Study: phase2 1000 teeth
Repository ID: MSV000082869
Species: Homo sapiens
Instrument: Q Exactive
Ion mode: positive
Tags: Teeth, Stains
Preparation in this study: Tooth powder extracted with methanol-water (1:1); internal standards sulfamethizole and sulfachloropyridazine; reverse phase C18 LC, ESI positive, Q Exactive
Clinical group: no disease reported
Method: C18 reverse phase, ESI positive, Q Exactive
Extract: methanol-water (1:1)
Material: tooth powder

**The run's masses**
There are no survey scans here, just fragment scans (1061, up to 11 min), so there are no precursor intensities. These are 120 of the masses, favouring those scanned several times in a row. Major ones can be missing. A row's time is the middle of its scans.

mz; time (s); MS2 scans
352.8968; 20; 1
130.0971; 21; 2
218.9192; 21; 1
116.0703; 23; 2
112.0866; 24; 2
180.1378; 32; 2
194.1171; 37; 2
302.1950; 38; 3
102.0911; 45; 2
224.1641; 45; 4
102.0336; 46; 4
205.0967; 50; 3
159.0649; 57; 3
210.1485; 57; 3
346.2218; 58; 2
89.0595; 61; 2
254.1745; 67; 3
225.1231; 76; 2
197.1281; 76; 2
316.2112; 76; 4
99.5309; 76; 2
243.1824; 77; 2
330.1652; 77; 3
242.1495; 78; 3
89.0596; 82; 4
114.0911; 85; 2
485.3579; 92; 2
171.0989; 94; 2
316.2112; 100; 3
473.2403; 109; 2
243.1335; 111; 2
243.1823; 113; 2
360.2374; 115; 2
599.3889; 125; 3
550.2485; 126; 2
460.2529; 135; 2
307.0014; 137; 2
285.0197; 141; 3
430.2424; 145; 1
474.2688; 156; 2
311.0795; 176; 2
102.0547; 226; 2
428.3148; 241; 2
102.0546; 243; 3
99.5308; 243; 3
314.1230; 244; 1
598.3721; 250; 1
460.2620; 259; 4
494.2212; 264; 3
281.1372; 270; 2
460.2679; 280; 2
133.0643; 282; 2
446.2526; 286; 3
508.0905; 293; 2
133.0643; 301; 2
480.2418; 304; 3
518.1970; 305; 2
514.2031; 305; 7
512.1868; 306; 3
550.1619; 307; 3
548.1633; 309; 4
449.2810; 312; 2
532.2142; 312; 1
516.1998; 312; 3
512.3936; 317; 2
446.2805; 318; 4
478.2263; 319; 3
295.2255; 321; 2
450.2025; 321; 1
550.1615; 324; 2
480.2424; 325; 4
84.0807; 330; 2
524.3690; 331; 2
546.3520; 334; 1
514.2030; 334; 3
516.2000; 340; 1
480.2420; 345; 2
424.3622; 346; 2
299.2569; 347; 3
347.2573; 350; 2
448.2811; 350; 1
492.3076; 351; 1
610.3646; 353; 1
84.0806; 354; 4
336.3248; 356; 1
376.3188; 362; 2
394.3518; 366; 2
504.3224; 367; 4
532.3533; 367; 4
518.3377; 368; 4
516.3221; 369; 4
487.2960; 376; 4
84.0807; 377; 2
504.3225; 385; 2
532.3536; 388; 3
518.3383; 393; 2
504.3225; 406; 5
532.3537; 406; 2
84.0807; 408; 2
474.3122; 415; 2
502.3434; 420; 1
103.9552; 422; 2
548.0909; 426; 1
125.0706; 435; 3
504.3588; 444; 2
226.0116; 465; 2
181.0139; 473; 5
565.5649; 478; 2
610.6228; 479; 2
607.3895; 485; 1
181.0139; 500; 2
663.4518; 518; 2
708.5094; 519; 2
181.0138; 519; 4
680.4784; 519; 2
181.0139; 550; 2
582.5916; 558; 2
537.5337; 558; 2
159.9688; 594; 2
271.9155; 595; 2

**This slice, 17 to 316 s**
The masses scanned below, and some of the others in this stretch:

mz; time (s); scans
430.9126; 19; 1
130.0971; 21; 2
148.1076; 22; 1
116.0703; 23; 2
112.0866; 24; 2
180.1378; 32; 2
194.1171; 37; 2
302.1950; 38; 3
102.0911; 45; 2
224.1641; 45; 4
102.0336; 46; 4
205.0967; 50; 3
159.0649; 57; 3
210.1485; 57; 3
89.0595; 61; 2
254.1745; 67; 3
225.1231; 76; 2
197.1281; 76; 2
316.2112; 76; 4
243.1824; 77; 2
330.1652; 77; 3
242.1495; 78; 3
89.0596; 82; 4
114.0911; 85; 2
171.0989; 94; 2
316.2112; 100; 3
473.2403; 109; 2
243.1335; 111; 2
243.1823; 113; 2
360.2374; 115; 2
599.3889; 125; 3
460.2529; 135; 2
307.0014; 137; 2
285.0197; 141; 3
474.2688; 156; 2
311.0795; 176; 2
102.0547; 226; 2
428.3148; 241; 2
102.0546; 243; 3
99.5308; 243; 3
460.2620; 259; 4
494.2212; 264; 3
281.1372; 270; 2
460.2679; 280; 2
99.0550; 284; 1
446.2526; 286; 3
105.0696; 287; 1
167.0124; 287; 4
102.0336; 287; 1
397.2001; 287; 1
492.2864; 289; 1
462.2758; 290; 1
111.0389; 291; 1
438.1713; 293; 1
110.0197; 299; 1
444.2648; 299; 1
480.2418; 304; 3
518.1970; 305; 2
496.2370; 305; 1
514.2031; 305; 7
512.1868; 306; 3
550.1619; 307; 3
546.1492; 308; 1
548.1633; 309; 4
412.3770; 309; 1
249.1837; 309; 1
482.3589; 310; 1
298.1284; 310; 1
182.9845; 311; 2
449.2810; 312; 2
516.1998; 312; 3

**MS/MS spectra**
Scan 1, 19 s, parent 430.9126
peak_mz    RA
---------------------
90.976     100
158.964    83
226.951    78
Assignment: Likely salt cluster ion. Estimated probability 0.84.

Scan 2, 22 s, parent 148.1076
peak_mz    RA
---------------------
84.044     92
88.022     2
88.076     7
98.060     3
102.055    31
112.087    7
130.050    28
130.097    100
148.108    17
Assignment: Ion formula C5H14N3O2+; adduct and structure open. Estimated probability 0.99.
Annotated peaks:
  148.108: precursor
  130.097: C5H12N3O+ (loss of H2O)
  112.087: C5H10N3+ (loss of 2 H2O)
  102.055: C4H8NO2+ (loss of CH6N2)
  88.076: C4H10NO+ (loss of CH4N2O)
  84.044: C4H6NO+

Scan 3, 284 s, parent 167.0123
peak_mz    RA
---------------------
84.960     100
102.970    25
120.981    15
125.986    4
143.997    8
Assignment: Likely inorganic or metal-containing ion. Estimated probability 0.80.

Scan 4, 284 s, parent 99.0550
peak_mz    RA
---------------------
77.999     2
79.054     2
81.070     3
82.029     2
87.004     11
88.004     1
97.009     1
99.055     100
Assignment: Likely formula C4H6N2O ([M+H]+, ion C4H7N2O+).

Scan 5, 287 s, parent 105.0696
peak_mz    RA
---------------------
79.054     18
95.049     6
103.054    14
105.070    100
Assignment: Ion formula C8H9+; adduct and structure open.

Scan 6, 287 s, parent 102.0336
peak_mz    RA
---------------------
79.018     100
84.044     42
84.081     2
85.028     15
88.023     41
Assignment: Formula: undetermined. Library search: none.

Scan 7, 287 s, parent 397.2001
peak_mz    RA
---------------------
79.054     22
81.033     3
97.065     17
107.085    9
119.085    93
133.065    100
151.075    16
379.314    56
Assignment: Ion formula C24H29O5+; adduct and structure open. A better scan would help confirm this. Estimated probability 0.91.
Annotated peaks:
  151.075: C9H11O2+
  133.065: C9H9O+
  119.085: C9H11+
  107.085: C8H11+
  97.065: C6H9O+
  79.054: C6H7+
Structure candidates for C24H30O6 [M+H-H2O]+, most likely first:
  Dimethyldibenzylidene sorbitol, Cc1ccc(C2OC3COC(c4ccc(C)c(C)c4)OC3C(C(O)CO)O2)cc1C 0.17
  Cc1ccc(C)c(C2OC3COC(c4cc(C)ccc4C)OC3C(C(O)CO)O2)c1 0.06
  not listed 0.77

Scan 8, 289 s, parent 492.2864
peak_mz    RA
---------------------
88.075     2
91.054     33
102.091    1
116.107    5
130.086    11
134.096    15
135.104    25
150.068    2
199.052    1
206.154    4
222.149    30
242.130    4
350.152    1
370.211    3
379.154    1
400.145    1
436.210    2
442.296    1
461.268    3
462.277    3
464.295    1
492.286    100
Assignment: Fragments with one fitting formula: 134.096 C9H12N+, 130.086 C6H12NO2+, 116.107 C6H14NO+, 91.054 C7H7+, 88.075 C4H10NO+. Ranked ion formulas (unconfirmed): C27H43NO5P+, score 0.15. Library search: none.

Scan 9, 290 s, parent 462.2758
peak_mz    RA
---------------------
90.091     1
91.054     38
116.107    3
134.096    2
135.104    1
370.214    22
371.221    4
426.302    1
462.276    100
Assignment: Best ion formula, uncertain: C28H41KNO2+. Another ion of the same compound would help confirm this. Estimated probability 0.57.
Annotated peaks:
  462.276: precursor
  371.221: C21H34KNO2+•
  370.214: C21H33KNO2+ (loss of C7H8)
  134.096: C9H12N+
  116.107: C6H14NO+
  91.054: C7H7+

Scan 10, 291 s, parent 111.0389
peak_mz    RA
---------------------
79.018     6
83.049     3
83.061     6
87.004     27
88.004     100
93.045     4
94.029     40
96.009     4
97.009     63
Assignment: Formula: undetermined. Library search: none.

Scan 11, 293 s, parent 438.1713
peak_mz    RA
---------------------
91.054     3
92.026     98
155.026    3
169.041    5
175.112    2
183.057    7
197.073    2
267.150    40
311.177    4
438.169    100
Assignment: Formula: undetermined. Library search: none.

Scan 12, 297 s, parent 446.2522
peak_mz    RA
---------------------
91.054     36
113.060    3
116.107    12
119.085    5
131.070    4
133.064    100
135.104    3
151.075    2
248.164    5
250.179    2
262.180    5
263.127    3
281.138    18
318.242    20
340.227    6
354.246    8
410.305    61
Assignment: Ion formula C25H36NO6+; adduct and structure open. A better scan would help confirm this. Estimated probability 0.98.
Annotated peaks:
  340.227: C22H30NO2+
  318.242: C20H32NO2+
  281.138: C15H21O5+
  262.180: C16H24NO2+
  248.164: C15H22NO2+
  133.064: C9H9O+
  131.070: C6H11O3+
  119.085: C9H11+
  91.054: C7H7+

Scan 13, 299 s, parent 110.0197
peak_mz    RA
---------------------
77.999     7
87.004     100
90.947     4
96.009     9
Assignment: Likely inorganic or metal-containing ion. Estimated probability 0.92.

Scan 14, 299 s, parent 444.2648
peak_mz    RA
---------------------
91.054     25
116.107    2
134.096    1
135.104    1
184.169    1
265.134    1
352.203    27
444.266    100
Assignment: Fragments with one fitting formula: 116.107 C6H14NO+, 91.054 C7H7+. Ranked ion formulas (unconfirmed): C27H39ClNO2+, score 0.32. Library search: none.

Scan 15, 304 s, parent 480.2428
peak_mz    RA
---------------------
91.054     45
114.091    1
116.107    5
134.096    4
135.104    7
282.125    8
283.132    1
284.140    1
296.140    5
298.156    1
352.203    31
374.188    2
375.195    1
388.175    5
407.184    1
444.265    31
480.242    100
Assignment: Precursor loses HCl to 444.265. Fragments with one fitting formula: 134.096 C9H12N+, 116.107 C6H14NO+, 91.054 C7H7+. Formula: undetermined. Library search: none.

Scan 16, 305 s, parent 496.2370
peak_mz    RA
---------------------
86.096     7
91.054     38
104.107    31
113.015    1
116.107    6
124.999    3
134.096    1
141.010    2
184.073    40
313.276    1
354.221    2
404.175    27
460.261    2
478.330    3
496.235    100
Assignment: Fragments with one fitting formula: 116.107 C6H14NO+, 104.107 C5H14NO+, 91.054 C7H7+, 86.096 C5H12N+. Formula: undetermined. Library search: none.

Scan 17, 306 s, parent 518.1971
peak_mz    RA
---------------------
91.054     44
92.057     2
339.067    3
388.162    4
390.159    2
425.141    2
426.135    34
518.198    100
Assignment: Ranked ion formulas (unconfirmed): C21H32N3O12+, score 0.54. If right, neutral C21H31N3O12, [M+H]+. Under C21H32N3O12+: peaks explained: 426.135 C14H24N3O12+, 390.159 C13H28NO12+, 339.067 C10H15N2O11+, 91.054 C7H7+. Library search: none.

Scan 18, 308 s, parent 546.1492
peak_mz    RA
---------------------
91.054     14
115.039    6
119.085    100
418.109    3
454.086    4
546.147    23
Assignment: Fragments with one fitting formula: 119.085 C9H11+, 115.039 C5H7O3+, 91.054 C7H7+. Formula: undetermined. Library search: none.

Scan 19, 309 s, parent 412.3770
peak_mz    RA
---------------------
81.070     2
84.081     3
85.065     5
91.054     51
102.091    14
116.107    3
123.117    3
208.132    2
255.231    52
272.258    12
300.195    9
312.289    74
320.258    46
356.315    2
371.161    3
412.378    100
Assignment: Likely formula C25H49NO3 ([M+H]+, ion C25H50NO3+). A better scan would help confirm this. Estimated probability 0.83.
Annotated peaks:
  412.378: precursor
  312.289: C19H38NO2+
  272.258: C16H34NO2+
  255.231: C16H31O2+
  123.117: C9H15+
  102.091: C5H12NO+
  91.054: C7H7+
  85.065: C5H9O+
Structure candidates for C25H49NO3 [M+H]+, most likely first:
  CCCCCCCCCCCCCC(=O)OCCN1C(C)(C)CC(O)CC1(C)C (in silico) 0.15
  not listed 0.85

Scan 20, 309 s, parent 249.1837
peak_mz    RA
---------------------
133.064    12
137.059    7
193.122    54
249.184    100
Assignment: Tentatively 3',5'-Bis(tert-butyl)-4'-hydroxyacetophenone, CC(=O)c1cc(C(C)(C)C)c(O)c(C(C)(C)C)c1 (C16H24O2, [M+H]+). Estimated probability 0.59.
Annotated peaks:
  249.184: precursor
  193.122: C12H17O2+ (loss of C4H8)
  137.059: C8H9O2+
  133.064: C9H9O+
Structure candidates for C16H24O2 [M+H]+, most likely first:
  3',5'-Bis(tert-butyl)-4'-hydroxyacetophenone, CC(=O)c1cc(C(C)(C)C)c(O)c(C(C)(C)C)c1 0.59
  2,5-bis(3-methylbutyl)cyclohexa-2,5-diene-1,4-dione, CC(C)CCC1=CC(=O)C(CCC(C)C)=CC1=O 0.05
  1-(3,5-dibutyl-4-hydroxyphenyl)ethanone, CCCCc1cc(C(C)=O)cc(CCCC)c1O 0.03
  not listed 0.33

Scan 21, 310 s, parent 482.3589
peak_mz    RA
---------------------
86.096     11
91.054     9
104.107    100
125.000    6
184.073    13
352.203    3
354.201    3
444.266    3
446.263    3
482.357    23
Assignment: Probably LPC O-16:0, C24H52NO6P, as [M+H]+. Estimated probability 0.83.
Annotated peaks:
  482.357: precursor
  184.073: C5H15NO4P+
  125.000: C2H6O4P+
  104.107: C5H14NO+
  91.054: C7H7+
  86.096: C5H12N+

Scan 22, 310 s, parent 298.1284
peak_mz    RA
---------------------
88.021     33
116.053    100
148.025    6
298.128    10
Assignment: Best ion formula, uncertain: C15H24NOS2+. Estimated probability 0.51.
Annotated peaks:
  298.128: precursor
  148.025: C5H10NS2+
  116.053: C5H10NS+
  88.021: C3H6NS+

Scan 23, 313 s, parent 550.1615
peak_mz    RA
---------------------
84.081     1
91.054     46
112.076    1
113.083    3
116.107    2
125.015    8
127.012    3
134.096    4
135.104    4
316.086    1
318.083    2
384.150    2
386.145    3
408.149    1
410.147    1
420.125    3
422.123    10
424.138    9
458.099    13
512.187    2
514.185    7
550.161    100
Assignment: Precursor loses HCl to 514.185. Fragments with one fitting formula: 134.096 C9H12N+, 91.054 C7H7+. Formula: undetermined. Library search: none.

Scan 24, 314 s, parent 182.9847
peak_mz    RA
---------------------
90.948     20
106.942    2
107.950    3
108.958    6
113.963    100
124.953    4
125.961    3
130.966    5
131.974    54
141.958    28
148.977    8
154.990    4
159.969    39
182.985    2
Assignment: Likely iron adduct ion: FeC5H7N2O2+. Estimated probability 0.91.

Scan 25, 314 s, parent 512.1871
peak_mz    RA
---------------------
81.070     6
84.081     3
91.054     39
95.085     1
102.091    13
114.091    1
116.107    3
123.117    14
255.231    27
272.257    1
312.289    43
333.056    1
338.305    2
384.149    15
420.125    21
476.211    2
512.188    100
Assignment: Fragments with one fitting formula: 123.117 C9H15+, 116.107 C6H14NO+, 102.091 C5H12NO+, 91.054 C7H7+, 84.081 C5H10N+, 81.070 C6H9+. Formula: undetermined. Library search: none.

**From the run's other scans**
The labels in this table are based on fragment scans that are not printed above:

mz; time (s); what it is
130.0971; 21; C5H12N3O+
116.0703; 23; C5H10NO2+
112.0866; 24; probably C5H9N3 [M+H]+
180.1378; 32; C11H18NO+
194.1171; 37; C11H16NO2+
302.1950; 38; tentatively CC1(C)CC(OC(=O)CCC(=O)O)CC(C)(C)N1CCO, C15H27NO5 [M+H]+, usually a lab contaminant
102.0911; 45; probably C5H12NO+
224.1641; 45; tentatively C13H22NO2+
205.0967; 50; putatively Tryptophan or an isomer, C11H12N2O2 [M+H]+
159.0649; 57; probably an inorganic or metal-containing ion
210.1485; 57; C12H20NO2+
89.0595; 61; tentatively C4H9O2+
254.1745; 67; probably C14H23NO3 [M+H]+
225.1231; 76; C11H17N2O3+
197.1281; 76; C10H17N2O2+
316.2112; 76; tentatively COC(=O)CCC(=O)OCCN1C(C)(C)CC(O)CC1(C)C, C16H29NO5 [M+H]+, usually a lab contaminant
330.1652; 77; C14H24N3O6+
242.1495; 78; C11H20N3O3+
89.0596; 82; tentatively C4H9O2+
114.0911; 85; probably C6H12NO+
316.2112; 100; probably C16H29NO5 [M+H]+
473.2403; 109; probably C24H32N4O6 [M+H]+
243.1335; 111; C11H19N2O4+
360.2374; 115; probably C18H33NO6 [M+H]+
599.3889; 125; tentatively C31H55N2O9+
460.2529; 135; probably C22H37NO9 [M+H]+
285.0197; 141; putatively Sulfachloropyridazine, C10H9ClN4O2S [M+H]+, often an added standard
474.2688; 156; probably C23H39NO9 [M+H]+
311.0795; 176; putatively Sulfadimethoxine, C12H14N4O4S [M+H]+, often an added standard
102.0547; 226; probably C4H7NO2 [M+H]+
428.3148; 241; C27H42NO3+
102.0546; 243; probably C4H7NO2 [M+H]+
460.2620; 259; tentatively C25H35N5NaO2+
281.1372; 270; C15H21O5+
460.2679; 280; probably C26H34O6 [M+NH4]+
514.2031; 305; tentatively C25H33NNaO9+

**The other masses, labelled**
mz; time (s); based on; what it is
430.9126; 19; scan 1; probably a salt cluster ion
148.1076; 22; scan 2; C5H14N3O2+
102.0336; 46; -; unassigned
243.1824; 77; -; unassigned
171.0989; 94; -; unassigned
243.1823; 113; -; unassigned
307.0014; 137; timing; probably [M+Na]+ of the molecule that gives 285.0197 (putatively Sulfachloropyridazine), often an added standard
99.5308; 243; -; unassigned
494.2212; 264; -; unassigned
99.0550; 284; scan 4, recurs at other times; probably C4H6N2O [M+H]+ (perhaps background, or a peak's tail)
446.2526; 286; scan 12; probably C25H36NO6+
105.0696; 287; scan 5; probably C8H9+
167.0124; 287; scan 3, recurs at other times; probably an inorganic or metal-containing ion (perhaps background, or a peak's tail)
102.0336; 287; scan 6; unassigned
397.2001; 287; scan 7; probably C24H29O5+
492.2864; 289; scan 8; unassigned
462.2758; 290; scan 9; tentatively C28H41KNO2+
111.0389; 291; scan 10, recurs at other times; unassigned (perhaps background, or a peak's tail)
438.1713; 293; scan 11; unassigned
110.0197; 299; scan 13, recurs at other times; probably an inorganic or metal-containing ion (perhaps background, or a peak's tail)
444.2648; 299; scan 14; unassigned
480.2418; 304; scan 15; unassigned
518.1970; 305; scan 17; unassigned
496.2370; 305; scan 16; unassigned
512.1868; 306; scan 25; unassigned
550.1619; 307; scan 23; unassigned
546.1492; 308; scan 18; unassigned
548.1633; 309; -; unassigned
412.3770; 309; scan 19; probably C25H49NO3 [M+H]+
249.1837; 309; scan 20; tentatively 3',5'-Bis(tert-butyl)-4'-hydroxyacetophenone, C16H24O2 [M+H]+, usually a lab contaminant
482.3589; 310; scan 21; likely LPC O-16:0, C24H52NO6P [M+H]+
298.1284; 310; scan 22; tentatively C15H24NOS2+
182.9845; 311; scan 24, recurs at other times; probably an iron adduct ion (perhaps background, or a peak's tail)
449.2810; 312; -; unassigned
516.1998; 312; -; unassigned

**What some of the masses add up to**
- At 141 s, 2 masses probably come from one molecule, putatively Sulfachloropyridazine (C10H9ClN4O2S), often an added standard: 285.0197 [M+H]+ and 307.0014 [M+Na]+.